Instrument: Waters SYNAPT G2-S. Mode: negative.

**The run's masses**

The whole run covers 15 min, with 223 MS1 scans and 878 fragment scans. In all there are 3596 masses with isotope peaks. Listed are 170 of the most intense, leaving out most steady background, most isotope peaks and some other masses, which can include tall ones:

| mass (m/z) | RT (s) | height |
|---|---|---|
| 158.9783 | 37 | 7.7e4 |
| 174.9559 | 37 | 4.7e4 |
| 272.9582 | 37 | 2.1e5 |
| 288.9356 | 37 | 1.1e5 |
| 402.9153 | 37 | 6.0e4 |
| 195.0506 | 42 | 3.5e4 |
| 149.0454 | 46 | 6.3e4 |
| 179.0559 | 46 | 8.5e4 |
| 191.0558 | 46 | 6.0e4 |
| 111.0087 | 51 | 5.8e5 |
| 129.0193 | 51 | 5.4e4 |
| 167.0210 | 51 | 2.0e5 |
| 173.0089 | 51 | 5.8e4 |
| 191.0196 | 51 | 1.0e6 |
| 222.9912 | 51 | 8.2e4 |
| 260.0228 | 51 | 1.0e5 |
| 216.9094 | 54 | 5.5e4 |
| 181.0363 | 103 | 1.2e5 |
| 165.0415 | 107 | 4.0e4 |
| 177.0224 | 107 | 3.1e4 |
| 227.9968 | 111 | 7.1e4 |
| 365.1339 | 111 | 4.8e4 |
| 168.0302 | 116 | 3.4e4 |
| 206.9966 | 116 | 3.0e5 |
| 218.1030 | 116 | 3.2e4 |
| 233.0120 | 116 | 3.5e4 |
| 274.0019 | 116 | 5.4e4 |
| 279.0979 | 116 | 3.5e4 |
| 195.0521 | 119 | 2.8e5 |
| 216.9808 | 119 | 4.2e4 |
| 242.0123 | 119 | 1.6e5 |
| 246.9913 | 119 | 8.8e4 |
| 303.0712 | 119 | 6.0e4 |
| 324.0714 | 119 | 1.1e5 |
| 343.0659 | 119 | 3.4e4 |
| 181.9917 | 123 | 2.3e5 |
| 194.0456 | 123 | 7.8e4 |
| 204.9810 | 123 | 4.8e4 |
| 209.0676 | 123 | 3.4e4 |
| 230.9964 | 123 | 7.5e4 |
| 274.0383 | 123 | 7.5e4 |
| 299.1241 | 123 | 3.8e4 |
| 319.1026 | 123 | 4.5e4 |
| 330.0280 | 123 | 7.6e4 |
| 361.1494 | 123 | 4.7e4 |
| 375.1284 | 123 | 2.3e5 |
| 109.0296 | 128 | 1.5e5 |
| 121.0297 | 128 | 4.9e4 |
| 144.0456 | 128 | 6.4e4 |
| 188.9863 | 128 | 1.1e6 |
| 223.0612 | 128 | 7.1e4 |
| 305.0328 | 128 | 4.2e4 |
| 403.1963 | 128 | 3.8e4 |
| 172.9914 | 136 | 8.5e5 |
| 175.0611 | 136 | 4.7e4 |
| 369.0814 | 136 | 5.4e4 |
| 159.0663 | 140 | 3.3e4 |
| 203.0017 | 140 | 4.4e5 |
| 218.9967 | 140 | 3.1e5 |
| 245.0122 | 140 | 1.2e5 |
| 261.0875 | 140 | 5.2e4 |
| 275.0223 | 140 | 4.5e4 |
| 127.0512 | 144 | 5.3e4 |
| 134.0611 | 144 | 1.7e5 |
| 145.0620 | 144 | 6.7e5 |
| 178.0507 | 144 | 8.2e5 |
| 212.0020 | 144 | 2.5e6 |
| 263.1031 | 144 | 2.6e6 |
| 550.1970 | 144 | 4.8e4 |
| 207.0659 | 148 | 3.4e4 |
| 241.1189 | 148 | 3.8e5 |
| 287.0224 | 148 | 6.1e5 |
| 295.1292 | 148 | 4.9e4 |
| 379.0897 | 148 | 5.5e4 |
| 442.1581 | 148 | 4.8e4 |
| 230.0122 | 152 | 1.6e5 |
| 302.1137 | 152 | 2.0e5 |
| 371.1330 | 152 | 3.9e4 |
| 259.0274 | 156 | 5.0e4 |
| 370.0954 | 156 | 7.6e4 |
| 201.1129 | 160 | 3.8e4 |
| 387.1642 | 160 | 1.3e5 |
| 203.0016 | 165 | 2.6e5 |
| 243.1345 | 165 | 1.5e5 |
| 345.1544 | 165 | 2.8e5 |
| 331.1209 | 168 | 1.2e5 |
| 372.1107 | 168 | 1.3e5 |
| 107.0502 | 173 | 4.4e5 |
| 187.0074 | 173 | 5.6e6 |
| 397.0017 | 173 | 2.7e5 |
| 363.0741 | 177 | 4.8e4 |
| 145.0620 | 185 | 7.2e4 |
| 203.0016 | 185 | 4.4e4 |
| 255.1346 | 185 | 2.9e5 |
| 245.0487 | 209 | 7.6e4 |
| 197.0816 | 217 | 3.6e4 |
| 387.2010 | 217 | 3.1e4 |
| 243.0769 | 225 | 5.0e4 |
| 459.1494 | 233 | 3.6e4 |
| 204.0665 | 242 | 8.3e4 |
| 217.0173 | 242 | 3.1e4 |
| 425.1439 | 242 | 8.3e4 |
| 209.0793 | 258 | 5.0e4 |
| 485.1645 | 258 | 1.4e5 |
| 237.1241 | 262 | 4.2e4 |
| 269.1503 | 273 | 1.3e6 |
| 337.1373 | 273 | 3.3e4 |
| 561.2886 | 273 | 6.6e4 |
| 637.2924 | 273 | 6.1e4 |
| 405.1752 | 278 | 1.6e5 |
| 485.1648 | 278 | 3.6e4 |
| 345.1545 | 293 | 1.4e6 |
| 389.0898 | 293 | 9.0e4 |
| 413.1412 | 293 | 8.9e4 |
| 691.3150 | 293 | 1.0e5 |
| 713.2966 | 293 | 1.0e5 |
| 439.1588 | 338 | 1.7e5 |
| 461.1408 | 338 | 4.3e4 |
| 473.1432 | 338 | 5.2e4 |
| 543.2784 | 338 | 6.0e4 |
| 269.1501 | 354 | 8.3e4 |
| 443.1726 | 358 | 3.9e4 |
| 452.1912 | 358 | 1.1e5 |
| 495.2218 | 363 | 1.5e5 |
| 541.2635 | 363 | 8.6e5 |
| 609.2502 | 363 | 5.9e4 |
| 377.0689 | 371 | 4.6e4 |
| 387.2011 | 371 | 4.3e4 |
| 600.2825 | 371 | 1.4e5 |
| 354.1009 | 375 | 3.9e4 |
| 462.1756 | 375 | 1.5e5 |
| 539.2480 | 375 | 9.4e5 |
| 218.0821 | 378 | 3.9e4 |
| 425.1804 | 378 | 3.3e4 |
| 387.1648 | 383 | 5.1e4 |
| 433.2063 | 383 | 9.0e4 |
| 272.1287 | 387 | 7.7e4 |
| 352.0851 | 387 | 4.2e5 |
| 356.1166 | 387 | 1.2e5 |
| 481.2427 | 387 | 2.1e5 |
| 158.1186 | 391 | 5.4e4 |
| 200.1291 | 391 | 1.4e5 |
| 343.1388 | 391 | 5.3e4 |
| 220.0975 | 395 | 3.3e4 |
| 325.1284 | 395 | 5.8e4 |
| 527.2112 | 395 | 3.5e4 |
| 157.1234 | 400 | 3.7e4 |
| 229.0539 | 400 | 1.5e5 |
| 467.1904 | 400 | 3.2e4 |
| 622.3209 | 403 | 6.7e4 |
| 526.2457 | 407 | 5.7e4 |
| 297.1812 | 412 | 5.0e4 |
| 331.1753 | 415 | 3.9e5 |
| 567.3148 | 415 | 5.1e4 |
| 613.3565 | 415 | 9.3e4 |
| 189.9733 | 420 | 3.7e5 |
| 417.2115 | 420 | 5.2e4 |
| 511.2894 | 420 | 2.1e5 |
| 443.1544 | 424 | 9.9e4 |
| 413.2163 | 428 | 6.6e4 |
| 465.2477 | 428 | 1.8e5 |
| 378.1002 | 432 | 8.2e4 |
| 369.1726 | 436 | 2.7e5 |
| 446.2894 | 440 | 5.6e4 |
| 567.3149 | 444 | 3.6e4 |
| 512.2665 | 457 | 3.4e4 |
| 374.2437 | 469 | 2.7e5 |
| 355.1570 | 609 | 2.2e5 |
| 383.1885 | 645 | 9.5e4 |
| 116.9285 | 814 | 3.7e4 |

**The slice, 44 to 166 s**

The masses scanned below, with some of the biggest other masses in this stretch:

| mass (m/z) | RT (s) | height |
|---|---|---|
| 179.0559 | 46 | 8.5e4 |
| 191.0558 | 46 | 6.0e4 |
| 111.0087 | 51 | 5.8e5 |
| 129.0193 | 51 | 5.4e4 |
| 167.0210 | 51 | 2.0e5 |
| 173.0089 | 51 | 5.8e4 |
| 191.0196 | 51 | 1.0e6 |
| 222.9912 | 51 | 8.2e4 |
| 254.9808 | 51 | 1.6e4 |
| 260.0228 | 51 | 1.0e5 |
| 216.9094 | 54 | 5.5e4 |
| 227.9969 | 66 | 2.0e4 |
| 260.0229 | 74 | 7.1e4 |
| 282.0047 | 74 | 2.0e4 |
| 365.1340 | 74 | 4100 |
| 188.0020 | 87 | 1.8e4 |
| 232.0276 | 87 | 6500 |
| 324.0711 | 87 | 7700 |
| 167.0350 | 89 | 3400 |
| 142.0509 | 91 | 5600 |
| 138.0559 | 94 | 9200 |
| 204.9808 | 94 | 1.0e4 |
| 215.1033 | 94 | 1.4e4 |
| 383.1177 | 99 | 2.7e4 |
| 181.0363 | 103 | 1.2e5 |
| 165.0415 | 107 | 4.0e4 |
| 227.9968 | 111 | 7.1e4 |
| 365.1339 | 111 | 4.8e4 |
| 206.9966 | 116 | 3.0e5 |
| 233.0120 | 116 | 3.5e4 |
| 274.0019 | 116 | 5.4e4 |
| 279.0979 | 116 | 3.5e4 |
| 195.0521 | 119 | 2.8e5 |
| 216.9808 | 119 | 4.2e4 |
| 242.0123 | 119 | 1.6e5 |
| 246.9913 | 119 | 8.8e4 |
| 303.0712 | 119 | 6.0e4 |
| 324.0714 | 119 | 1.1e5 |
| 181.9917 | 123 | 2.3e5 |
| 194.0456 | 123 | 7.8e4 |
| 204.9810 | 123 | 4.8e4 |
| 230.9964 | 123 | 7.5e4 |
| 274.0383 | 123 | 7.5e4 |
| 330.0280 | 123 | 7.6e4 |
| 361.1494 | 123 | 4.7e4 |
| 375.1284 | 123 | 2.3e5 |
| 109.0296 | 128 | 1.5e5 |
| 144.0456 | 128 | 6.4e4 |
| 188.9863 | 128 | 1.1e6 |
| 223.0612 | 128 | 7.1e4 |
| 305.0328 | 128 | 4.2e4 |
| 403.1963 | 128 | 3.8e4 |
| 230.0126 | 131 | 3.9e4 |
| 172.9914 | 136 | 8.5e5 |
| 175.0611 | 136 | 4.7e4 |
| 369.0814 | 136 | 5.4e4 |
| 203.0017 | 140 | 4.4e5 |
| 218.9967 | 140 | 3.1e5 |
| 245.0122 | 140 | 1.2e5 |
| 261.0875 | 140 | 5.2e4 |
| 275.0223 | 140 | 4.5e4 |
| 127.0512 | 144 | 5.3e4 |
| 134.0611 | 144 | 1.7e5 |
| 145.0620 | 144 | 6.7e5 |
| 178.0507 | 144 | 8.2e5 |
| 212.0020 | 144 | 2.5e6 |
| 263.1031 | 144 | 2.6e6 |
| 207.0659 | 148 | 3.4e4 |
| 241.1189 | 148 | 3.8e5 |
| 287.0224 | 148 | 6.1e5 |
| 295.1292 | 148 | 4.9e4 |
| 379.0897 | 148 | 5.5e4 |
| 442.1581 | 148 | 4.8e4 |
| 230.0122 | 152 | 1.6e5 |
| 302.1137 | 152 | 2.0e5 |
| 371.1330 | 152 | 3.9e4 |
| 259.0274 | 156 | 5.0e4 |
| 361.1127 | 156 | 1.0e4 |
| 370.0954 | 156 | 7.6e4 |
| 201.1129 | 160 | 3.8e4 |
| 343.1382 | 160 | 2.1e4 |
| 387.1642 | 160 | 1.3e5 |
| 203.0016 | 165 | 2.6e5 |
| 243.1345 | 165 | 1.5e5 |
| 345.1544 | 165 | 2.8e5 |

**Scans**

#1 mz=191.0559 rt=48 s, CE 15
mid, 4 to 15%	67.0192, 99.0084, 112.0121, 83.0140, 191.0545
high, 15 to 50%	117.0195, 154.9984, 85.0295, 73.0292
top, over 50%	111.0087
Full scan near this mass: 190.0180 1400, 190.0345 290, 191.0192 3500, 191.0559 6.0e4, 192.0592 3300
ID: The ion is C7H11O6-.
Peak assignments:
  m/z 67.0192 C4H3O-
  m/z 73.0292 C3H5O2-
  m/z 83.0140 C4H3O2-
  m/z 85.0295 C4H5O2-
  m/z 99.0084 C4H3O3-
  m/z 111.0087 C5H3O3-
  m/z 117.0195 C4H5O4-
  m/z 191.0545 C7H11O6- (precursor)

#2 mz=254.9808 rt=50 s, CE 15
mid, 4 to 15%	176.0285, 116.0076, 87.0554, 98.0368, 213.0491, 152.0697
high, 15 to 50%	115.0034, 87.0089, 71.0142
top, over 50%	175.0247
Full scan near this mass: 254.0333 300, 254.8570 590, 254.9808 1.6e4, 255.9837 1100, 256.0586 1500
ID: Ion C6H7O9S-, likely [M-H]- of C6H8O9S; structure open.
Chance of each structure for C6H8O9S [M-H]-:
  ascorbic acid 2-sulfate, O=C1OC(C(O)CO)C(O)=C1OS(=O)(=O)O (0.16)
  Ascorbic acid 3-sulfate, O=C1OC(C(O)CO)C(OS(=O)(=O)O)=C1O (0.13)
  something else (0.71)
Peak assignments:
  m/z 71.0142 C3H3O2-
  m/z 87.0089 C3H3O3-
  m/z 115.0034 C4H3O4-
  m/z 175.0247 C6H7O6-

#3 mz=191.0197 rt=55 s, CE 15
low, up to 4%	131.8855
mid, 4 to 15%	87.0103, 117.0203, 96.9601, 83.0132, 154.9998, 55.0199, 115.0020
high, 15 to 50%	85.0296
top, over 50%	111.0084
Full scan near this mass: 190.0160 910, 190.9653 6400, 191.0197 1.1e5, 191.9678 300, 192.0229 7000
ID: Ion C6H7O7-, likely [M-H]- of C6H8O7; structure open.
Chance of each structure for C6H8O7 [M-H]-:
  Citric acid, O=C(O)CC(O)(CC(=O)O)C(=O)O (0.24)
  2-(dioxiran-3-ylmethyl)-2-hydroxybutanedioic acid, O=C(O)CC(O)(CC1OO1)C(=O)O (0.10)
  Glucaro-1,4-lactone, O=C1OC(C(O)C(=O)O)C(O)C1O (0.08)
  Isocitric acid, O=C(O)CC(C(=O)O)C(O)C(=O)O (0.05)
  something else (0.53)
Peak assignments:
  m/z 55.0199 C3H3O-
  m/z 83.0132 C4H3O2-
  m/z 85.0296 C4H5O2-
  m/z 87.0103 C3H3O3-
  m/z 111.0084 C5H3O3-
  m/z 117.0203 C4H5O4-

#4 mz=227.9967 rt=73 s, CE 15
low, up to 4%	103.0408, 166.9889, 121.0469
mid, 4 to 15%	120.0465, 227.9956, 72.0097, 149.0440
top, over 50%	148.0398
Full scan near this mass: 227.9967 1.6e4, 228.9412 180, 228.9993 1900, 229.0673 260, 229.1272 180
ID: Ion C8H6NO5S-, likely [M-H]- of C8H7NO5S; structure open.
Chance of each structure for C8H7NO5S [M-H]-:
  (2-oxo-1,3-dihydroindol-5-yl) hydrogen sulfate, O=C1Cc2cc(OS(=O)(=O)O)ccc2N1 (0.22)
  (5-hydroxy-1H-indol-6-yl) hydrogen sulfate, O=S(=O)(O)Oc1cc2[nH]ccc2cc1O (0.07)
  O=C1Cc2ccc(OS(=O)(=O)O)cc2N1 (in silico) (0.04)
  something else (0.67)
Peak assignments:
  m/z 72.0097 C2H2NO2-
  m/z 120.0465 C7H6NO-
  m/z 148.0398 C8H6NO2-
  m/z 227.9956 C8H6NO5S- (precursor)

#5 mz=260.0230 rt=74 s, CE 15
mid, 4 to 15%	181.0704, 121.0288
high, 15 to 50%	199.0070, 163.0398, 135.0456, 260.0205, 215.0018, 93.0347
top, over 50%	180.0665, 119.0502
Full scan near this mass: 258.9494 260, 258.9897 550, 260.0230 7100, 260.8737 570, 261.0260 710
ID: The ion is C9H10NO6S-. Class: Carboxylic acids and derivatives.
Peak assignments:
  m/z 93.0347 C6H5O-
  m/z 119.0502 C8H7O-
  m/z 121.0288 C7H5O2-
  m/z 135.0456 C8H7O2-
  m/z 163.0398 C9H7O3-
  m/z 180.0665 C9H10NO3-
  m/z 199.0070 C8H7O4S-
  m/z 215.0018 C8H7O5S-

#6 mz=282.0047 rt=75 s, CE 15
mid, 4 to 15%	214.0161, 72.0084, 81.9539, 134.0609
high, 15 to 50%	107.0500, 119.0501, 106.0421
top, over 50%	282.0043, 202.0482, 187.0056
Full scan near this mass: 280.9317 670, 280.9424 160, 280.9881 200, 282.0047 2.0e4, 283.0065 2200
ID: The ion is C9H9NNaO6S-. Class: Carboxylic acids and derivatives. Another ion of the same compound would help confirm this.
Peak assignments:
  m/z 72.0084 C2H2NO2-
  m/z 107.0500 C7H7O-
  m/z 119.0501 C8H7O-
  m/z 134.0609 C8H8NO-
  m/z 202.0482 C9H9NNaO3-
  m/z 282.0043 C9H9NNaO6S- (precursor)

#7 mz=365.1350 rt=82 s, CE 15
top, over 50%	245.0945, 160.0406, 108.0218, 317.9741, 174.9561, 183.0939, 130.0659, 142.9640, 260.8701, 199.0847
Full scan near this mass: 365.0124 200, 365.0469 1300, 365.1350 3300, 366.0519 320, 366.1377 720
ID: Ion formula probably C17H21N2O7-. This spectrum alone may not be enough to confirm it.
Chance of each structure for C17H22N2O7 [M-H]-:
  Tryptophan 2-C-mannoside, NC(Cc1c(C2OC(CO)C(O)C(O)C2O)[nH]c2ccccc12)C(=O)O (0.41)
  O=C(O)C1Cc2c([nH]c3ccccc23)C(C(O)C(O)C(O)C(O)CO)N1 (0.03)
  something else (0.56)
Peak assignments:
  m/z 130.0659 C9H8N-
  m/z 160.0406 C9H6NO2-
  m/z 183.0939 C12H11N2-
  m/z 245.0945 C13H13N2O3-

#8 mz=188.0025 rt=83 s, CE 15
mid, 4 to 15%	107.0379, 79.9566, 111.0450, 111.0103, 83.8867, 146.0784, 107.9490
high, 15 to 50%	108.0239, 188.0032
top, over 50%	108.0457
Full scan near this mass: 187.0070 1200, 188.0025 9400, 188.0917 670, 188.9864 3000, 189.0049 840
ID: Ion C6H6NO4S-, likely [M-H]- of C6H7NO4S; structure open. This scan alone may not settle the call.
Peak assignments:
  m/z 108.0457 C6H6NO-
  m/z 188.0032 C6H6NO4S- (precursor)

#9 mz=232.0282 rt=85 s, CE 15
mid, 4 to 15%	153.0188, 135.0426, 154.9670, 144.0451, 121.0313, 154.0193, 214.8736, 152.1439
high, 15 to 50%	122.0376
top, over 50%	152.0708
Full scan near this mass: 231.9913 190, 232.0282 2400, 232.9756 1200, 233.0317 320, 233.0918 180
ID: Ion C8H10NO5S-, likely [M-H]- of C8H11NO5S; structure open. Class: Organic sulfuric acids and derivatives.
Chance of each structure for C8H11NO5S [M-H]-:
  [3-(2-amino-1-hydroxyethyl)phenyl] hydrogen sulfate, NCC(O)c1cccc(OS(=O)(=O)O)c1 (0.08)
  dopamine 3-O-sulfate, NCCc1ccc(O)c(OS(=O)(=O)O)c1 (0.07)
  dopamine 4-O-sulfate, NCCc1ccc(OS(=O)(=O)O)c(O)c1 (0.07)
  something else (0.78)
Peak assignments:
  m/z 152.0708 C8H10NO2-
  m/z 153.0188 C7H5O4-

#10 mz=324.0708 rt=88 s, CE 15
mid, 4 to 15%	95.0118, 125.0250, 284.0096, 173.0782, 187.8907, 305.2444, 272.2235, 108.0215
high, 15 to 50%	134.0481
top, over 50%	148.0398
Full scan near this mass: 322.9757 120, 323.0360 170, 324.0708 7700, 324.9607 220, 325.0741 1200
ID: Ion formula probably C14H14NO8-. This scan alone may not settle the call.
Peak assignments:
  m/z 125.0250 C6H5O3-
  m/z 148.0398 C8H6NO2-

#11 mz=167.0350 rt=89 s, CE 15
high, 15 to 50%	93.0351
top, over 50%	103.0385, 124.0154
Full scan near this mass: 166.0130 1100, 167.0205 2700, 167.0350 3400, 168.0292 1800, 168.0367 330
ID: Ion C8H7O4-, likely [M-H]- of C8H8O4; structure open. The spectrum may be mixed.

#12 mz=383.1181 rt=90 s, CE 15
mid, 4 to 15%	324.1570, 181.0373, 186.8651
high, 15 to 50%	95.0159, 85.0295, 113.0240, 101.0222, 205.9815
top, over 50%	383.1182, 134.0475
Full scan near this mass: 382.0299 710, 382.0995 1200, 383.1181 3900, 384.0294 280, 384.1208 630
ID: Ion formula probably C14H23O12-. This scan alone may not settle the call. Much of the strong signal is not assigned to this ion.

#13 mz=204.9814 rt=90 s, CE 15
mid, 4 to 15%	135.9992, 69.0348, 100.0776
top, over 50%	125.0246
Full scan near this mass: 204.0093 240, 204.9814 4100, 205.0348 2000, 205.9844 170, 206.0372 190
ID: [M-H]- of C6H6O6S; probably 3-Hydroxy-2-methyl-4-pyrone sulfate, Cc1occc(=O)c1OS(=O)(=O)O or a near isomer.
Chance of each structure for C6H6O6S [M-H]-:
  3-Hydroxy-2-methyl-4-pyrone sulfate, Cc1occc(=O)c1OS(=O)(=O)O (0.28)
  O=S(=O)(O)Oc1cc(O)cc(O)c1 (0.04)
  Pyrogallol-2-O-sulfate, O=S(=O)(O)Oc1c(O)cccc1O (0.03)
  something else (0.65)
Peak assignments:
  m/z 69.0348 C4H5O-
  m/z 125.0246 C6H5O3-

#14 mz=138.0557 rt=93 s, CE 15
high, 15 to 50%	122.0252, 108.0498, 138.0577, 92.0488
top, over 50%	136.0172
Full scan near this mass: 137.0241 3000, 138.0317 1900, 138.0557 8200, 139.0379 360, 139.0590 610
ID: Ion formula probably C7H8NO2-.

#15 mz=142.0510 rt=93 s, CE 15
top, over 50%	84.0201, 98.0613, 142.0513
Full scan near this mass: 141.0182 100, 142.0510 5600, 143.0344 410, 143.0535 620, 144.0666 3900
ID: The ion is C6H8NO3-. This scan alone may not settle the call.

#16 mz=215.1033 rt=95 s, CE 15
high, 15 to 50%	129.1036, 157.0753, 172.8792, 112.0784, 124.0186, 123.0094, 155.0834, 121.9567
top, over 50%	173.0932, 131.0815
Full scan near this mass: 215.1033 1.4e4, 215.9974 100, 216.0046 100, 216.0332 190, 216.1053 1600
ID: The ion is C9H15N2O4-. Class: Carboxylic acids and derivatives.
Peak assignments:
  m/z 129.1036 C6H13N2O-
  m/z 131.0815 C5H11N2O2-
  m/z 155.0834 C7H11N2O2-
  m/z 173.0932 C7H13N2O3-

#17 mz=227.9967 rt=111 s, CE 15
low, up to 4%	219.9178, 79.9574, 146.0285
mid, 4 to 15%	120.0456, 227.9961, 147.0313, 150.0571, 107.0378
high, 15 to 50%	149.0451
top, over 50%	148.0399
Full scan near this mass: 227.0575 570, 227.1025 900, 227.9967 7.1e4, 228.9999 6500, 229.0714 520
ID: Ion C8H6NO5S-, likely [M-H]- of C8H7NO5S; structure open.
Chance of each structure for C8H7NO5S [M-H]-:
  (2-oxo-1,3-dihydroindol-5-yl) hydrogen sulfate, O=C1Cc2cc(OS(=O)(=O)O)ccc2N1 (0.22)
  (5-hydroxy-1H-indol-6-yl) hydrogen sulfate, O=S(=O)(O)Oc1cc2[nH]ccc2cc1O (0.07)
  O=C1Cc2ccc(OS(=O)(=O)O)cc2N1 (in silico) (0.04)
  something else (0.67)
Peak assignments:
  m/z 120.0456 C7H6NO-
  m/z 148.0399 C8H6NO2-
  m/z 227.9961 C8H6NO5S- (precursor)

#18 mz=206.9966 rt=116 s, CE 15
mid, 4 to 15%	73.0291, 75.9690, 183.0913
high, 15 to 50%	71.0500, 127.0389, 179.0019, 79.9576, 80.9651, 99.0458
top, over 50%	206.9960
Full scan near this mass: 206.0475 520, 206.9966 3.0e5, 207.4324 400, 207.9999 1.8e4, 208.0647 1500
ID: Ion C6H7O6S-, likely [M-H]- of C6H8O6S; structure open.
Chance of each structure for C6H8O6S [M-H]-:
  furaneol sulfate, CC1=C(OS(=O)(=O)O)C(=O)C(C)O1 (0.10)
  4.5-Dimethyl-3-hydroxy-2,5-dihydrofuran-2-one sulfate, CC1=C(OS(=O)(=O)O)C(=O)OC1C (0.07)
  something else (0.83)
Peak assignments:
  m/z 71.0500 C4H7O-
  m/z 73.0291 C3H5O2-
  m/z 80.9651 HO3S-
  m/z 99.0458 C5H7O2-
  m/z 127.0389 C6H7O3-
  m/z 179.0019 C5H7O5S-
  m/z 206.9960 C6H7O6S- (precursor)

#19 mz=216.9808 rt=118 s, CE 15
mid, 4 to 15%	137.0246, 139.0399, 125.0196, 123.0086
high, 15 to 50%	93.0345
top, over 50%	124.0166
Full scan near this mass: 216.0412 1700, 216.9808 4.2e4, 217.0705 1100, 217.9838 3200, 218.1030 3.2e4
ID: Ion C7H5O6S-, likely [M-H]- of C7H6O6S; structure open. Class: Organic sulfuric acids and derivatives.
Peak assignments:
  m/z 93.0345 C6H5O-
  m/z 137.0246 C7H5O3-

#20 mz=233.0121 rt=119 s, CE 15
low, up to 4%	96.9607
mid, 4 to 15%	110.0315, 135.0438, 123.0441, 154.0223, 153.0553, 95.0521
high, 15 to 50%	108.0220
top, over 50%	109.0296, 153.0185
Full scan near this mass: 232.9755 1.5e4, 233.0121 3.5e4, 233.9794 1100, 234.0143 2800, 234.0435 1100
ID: Ion formula probably C8H9O6S-.
Peak assignments:
  m/z 109.0296 C6H5O2-
  m/z 123.0441 C7H7O2-
  m/z 153.0185 C7H5O4-
  m/z 153.0553 C8H9O3-

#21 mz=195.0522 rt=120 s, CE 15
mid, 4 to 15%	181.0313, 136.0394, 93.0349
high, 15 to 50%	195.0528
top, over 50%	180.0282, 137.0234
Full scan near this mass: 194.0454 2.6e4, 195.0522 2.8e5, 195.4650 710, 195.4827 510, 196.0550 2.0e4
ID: Ion C7H7N4O3-, likely [M-H]- of C7H8N4O3; structure open.
Chance of each structure for C7H8N4O3 [M-H]-:
  1,7-dimethyluric acid, Cn1c(=O)[nH]c2[nH]c(=O)n(C)c2c1=O (0.39)
  6,8-dihydroxy-3,7-dimethylpurin-2-one, Cn1c(=O)[nH]c(=O)c2c1[nH]c(=O)n2C (0.07)
  3-hydroxy-1,8-dimethyl-7H-purine-2,6-dione, Cc1nc2c([nH]1)c(=O)n(C)c(=O)n2O (0.05)
  1,9-dimethyluric acid, Cn1c(=O)[nH]c2c([nH]c(=O)n2C)c1=O (0.03)
  something else (0.46)

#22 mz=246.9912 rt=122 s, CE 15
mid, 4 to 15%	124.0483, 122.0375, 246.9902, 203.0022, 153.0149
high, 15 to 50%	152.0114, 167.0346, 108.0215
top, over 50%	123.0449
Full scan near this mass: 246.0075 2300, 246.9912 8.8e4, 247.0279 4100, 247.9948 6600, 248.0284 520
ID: Ion C8H7O7S-, likely [M-H]- of C8H8O7S; structure open. Class: Organic sulfuric acids and derivatives.
Peak assignments:
  m/z 123.0449 C7H7O2-
  m/z 167.0346 C8H7O4-
  m/z 203.0022 C7H7O5S-
  m/z 246.9902 C8H7O7S- (precursor)

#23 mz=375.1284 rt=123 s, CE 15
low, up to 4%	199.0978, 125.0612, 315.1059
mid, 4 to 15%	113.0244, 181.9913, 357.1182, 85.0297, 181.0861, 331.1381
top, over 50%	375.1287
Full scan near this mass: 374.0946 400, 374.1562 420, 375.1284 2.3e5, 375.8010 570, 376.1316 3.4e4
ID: The ion is C16H23O10-.
Peak assignments:
  m/z 85.0297 C4H5O2-
  m/z 113.0244 C5H5O3-
  m/z 125.0612 C7H9O2-
  m/z 181.0861 C10H13O3-
  m/z 199.0978 C10H15O4-
  m/z 331.1381 C15H23O8-
  m/z 357.1182 C16H21O9-
  m/z 375.1287 C16H23O10- (precursor)

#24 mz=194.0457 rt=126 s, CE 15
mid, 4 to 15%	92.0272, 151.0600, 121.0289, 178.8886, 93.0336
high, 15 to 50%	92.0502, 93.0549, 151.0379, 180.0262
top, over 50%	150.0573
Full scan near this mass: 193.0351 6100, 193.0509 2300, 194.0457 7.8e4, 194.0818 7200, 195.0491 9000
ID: The ion is C9H8NO4-.
Peak assignments:
  m/z 92.0502 C6H6N-
  m/z 93.0336 C6H5O-
  m/z 121.0289 C7H5O2-
  m/z 150.0573 C8H8NO2-

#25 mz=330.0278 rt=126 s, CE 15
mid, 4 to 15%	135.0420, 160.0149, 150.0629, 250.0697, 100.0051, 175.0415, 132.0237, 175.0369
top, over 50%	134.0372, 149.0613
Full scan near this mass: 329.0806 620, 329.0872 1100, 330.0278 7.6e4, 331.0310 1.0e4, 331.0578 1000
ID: Ion C12H12NO8S-, likely [M-H]- of C12H13NO8S; structure open. Class: Carboxylic acids and derivatives.
Peak assignments:
  m/z 100.0051 C3H2NO3-
  m/z 149.0613 C9H9O2-
  m/z 175.0415 C10H7O3-

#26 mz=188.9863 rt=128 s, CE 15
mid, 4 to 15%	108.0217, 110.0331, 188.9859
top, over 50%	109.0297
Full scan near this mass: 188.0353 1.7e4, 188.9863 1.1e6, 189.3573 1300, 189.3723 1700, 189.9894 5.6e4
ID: Ion C6H5O5S-, likely [M-H]- of C6H6O5S; structure open. Class: Organic sulfuric acids and derivatives.
Chance of each structure for C6H6O5S [M-H]-:
  Pyrocatechol sulfate, O=S(=O)(O)Oc1ccccc1O (0.46)
  something else (0.54)
Peak assignments:
  m/z 109.0297 C6H5O2-
  m/z 188.9859 C6H5O5S- (precursor)

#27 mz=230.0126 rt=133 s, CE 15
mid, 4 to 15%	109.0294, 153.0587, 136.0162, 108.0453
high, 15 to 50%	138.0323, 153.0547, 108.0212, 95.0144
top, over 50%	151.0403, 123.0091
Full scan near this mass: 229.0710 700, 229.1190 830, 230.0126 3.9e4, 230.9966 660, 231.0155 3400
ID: Ion C8H8NO5S-, likely [M-H]- of C8H9NO5S; structure open. Class: Organooxygen compounds.
Peak assignments:
  m/z 95.0144 C5H3O2-
  m/z 108.0453 C6H6NO-
  m/z 109.0294 C6H5O2-
  m/z 151.0403 C8H7O3-

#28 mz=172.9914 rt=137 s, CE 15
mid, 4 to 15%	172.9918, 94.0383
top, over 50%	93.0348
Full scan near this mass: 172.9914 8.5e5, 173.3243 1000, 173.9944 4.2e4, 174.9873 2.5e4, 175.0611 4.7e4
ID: Best structure, with high confidence: Phenylsulfate, O=S(=O)(O)Oc1ccccc1 (C6H6O4S, [M-H]-). Class: Organic sulfuric acids and derivatives.
Chance of each structure for C6H6O4S [M-H]-:
  Phenylsulfate, O=S(=O)(O)Oc1ccccc1 (0.93)
  something else (0.07)
Peak assignments:
  m/z 93.0348 C6H5O- (*Oc1ccccc1)
  m/z 172.9918 C6H5O4S- (precursor)

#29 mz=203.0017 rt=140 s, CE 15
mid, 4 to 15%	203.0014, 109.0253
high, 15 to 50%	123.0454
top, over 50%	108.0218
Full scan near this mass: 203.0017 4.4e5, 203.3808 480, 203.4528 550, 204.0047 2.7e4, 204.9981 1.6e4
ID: The ion is C7H7O5S-. Class: Organic sulfuric acids and derivatives.
Peak assignments:
  m/z 123.0454 C7H7O2-
  m/z 203.0014 C7H7O5S- (precursor)

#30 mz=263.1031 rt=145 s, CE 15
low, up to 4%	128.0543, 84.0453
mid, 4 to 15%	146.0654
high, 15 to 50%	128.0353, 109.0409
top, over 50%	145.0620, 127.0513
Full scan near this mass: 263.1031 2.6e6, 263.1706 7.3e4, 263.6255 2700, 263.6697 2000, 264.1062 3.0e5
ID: Level 2: Phenylacetylglutamine | C13H16N2O4 | [M-H]- | c1ccc(CC(O)=NC(CCC(=N)O)C(=O)O)cc1 Stereochemistry is not determined. (Carboxylic acids and derivatives).
Peak assignments:
  m/z 84.0453 C4H6NO-
  m/z 109.0409 C5H5N2O-
  m/z 127.0513 C5H7N2O2-
  m/z 128.0353 C5H6NO3- (*C(CCC(=N)O)C(=O)O)
  m/z 145.0620 C5H9N2O3-

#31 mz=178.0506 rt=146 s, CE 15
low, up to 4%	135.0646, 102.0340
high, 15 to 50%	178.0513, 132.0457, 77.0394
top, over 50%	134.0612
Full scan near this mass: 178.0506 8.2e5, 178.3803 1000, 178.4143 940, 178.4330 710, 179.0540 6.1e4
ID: The ion is C9H8NO3-.
Peak assignments:
  m/z 77.0394 C6H5-
  m/z 132.0457 C8H6NO-
  m/z 134.0612 C8H8NO-
  m/z 178.0513 C9H8NO3- (precursor)

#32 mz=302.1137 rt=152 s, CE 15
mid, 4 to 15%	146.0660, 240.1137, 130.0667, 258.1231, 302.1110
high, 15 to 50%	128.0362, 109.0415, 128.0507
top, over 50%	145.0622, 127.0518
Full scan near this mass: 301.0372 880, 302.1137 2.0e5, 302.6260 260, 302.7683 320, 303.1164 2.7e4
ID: Ion C15H16N3O4-, likely [M-H]- of C15H17N3O4; structure open. Class: Carboxylic acids and derivatives.
Chance of each structure for C15H17N3O4 [M-H]-:
  NC(=O)CCC(NC(=O)Cc1cc2ccccc2[nH]1)C(=O)O (0.52)
  indol-3-ylacetylglutamine, NC(=O)CCC(NC(=O)Cc1c[nH]c2ccccc12)C(=O)O (0.14)
  something else (0.34)
Peak assignments:
  m/z 109.0415 C5H5N2O-
  m/z 127.0518 C5H7N2O2-
  m/z 128.0362 C5H6NO3-
  m/z 128.0507 C9H6N-
  m/z 130.0667 C9H8N-
  m/z 145.0622 C5H9N2O3-
  m/z 240.1137 C14H14N3O-
  m/z 258.1231 C14H16N3O2-

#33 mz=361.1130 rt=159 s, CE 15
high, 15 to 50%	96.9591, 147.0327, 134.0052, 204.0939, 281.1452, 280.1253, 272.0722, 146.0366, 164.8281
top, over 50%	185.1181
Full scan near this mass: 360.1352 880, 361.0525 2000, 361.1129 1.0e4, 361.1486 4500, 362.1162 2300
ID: Losses from the precursor: HPO3 to 281.1452.

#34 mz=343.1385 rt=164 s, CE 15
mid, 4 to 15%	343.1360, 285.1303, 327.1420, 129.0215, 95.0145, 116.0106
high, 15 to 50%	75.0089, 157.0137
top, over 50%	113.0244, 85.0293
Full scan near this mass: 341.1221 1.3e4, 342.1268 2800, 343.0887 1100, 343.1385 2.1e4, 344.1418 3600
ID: Ion C16H23O8-, likely [M-H]- of C16H24O8; structure open.
Peak assignments:
  m/z 75.0089 C2H3O3-
  m/z 85.0293 C4H5O2-
  m/z 95.0145 C5H3O2-
  m/z 113.0244 C5H5O3-
  m/z 157.0137 C6H5O5-

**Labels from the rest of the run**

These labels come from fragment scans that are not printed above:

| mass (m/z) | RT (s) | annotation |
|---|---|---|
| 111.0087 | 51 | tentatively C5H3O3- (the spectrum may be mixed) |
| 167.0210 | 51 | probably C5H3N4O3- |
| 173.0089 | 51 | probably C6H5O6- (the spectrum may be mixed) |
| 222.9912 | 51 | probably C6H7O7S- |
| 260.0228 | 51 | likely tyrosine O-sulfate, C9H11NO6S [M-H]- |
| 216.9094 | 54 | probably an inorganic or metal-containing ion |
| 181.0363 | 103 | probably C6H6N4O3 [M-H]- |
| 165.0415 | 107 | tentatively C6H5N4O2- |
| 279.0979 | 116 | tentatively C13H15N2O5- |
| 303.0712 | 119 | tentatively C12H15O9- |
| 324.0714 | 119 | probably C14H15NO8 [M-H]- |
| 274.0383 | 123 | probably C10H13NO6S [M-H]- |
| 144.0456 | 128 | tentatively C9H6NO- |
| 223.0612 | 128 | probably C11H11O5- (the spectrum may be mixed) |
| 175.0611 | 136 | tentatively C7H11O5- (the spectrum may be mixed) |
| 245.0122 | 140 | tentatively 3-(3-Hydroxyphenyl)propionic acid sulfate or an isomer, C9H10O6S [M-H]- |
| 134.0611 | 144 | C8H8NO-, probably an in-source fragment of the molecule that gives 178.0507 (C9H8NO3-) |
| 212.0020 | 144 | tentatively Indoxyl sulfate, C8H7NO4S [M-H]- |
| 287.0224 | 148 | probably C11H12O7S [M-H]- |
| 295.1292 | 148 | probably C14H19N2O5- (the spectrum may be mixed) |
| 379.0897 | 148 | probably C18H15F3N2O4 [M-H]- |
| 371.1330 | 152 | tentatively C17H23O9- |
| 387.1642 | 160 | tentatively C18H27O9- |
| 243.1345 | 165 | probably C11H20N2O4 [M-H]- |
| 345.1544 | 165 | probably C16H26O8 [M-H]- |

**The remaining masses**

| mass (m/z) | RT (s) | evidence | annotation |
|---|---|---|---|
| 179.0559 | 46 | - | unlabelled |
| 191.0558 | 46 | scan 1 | C7H11O6- |
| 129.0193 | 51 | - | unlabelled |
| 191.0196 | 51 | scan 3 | probably C6H8O7 [M-H]- |
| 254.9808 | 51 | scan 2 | probably C6H8O9S [M-H]- |
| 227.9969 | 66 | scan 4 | probably C8H7NO5S [M-H]- |
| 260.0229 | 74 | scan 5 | C9H10NO6S- |
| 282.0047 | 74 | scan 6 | probably C9H9NNaO6S- |
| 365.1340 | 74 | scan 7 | tentatively C17H21N2O7- |
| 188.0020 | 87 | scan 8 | probably C6H7NO4S [M-H]- |
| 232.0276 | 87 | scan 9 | probably C8H11NO5S [M-H]- |
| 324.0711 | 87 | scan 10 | tentatively C14H14NO8- |
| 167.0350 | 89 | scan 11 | probably C8H8O4 [M-H]- (the spectrum may be mixed) |
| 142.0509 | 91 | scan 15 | probably C6H8NO3- |
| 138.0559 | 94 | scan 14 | tentatively C7H8NO2- |
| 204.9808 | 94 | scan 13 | likely 3-Hydroxy-2-methyl-4-pyrone sulfate or an isomer, C6H6O6S [M-H]- |
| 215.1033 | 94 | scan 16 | C9H15N2O4- |
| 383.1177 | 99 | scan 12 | tentatively C14H23O12- (the spectrum may be mixed) |
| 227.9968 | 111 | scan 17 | probably C8H7NO5S [M-H]- |
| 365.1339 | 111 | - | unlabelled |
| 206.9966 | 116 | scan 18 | probably C6H8O6S [M-H]- |
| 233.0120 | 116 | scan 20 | tentatively C8H9O6S- |
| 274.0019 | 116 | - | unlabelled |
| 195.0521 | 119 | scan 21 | probably C7H8N4O3 [M-H]- |
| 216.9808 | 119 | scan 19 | probably C7H6O6S [M-H]- |
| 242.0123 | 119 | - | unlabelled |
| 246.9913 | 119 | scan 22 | probably C8H8O7S [M-H]- |
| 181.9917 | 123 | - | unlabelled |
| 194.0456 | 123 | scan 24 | C9H8NO4- |
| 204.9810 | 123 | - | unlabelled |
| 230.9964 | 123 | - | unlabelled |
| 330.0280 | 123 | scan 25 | probably C12H13NO8S [M-H]- |
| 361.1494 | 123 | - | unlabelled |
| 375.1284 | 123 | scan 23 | C16H23O10- |
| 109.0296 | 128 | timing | probably an in-source fragment of the molecule that gives 188.9863 (C6H6O5S) |
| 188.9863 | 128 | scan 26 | probably C6H6O5S [M-H]- |
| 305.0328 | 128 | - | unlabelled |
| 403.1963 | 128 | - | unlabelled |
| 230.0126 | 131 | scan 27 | probably C8H9NO5S [M-H]- |
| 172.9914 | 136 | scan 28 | Phenylsulfate, C6H6O4S [M-H]- |
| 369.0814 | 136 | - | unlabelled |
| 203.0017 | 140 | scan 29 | C7H7O5S- |
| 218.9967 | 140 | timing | probably [M+HCOO]- of the molecule that gives 172.9914 (Phenylsulfate) |
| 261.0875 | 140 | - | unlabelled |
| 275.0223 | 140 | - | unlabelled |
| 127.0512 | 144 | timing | probably an in-source fragment of the molecule that gives 263.1031 (putatively Phenylacetylglutamine) |
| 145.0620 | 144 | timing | probably an in-source fragment of the molecule that gives 263.1031 (putatively Phenylacetylglutamine) |
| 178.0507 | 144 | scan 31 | C9H8NO3- |
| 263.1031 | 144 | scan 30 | putatively Phenylacetylglutamine, C13H16N2O4 [M-H]- |
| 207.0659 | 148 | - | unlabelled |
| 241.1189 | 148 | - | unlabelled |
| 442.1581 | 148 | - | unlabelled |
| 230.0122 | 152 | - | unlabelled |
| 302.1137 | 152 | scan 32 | probably C15H17N3O4 [M-H]- |
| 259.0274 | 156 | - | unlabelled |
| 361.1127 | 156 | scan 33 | unlabelled |
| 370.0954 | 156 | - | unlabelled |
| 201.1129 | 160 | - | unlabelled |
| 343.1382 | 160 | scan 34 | probably C16H24O8 [M-H]- |
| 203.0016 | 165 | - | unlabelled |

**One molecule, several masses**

- At 128 s, 2 masses probably come from one molecule, C6H6O5S: 188.9863 [M-H]- and 109.0296 fragment.
- At 136 s, 2 masses probably come from one molecule, Phenylsulfate (C6H6O4S): 172.9914 [M-H]- and 218.9967 [M+HCOO]-.
- At 144 s, 3 masses probably come from one molecule, putatively Phenylacetylglutamine (C13H16N2O4): 263.1031 [M-H]-, 127.0512 fragment and 145.0620 fragment.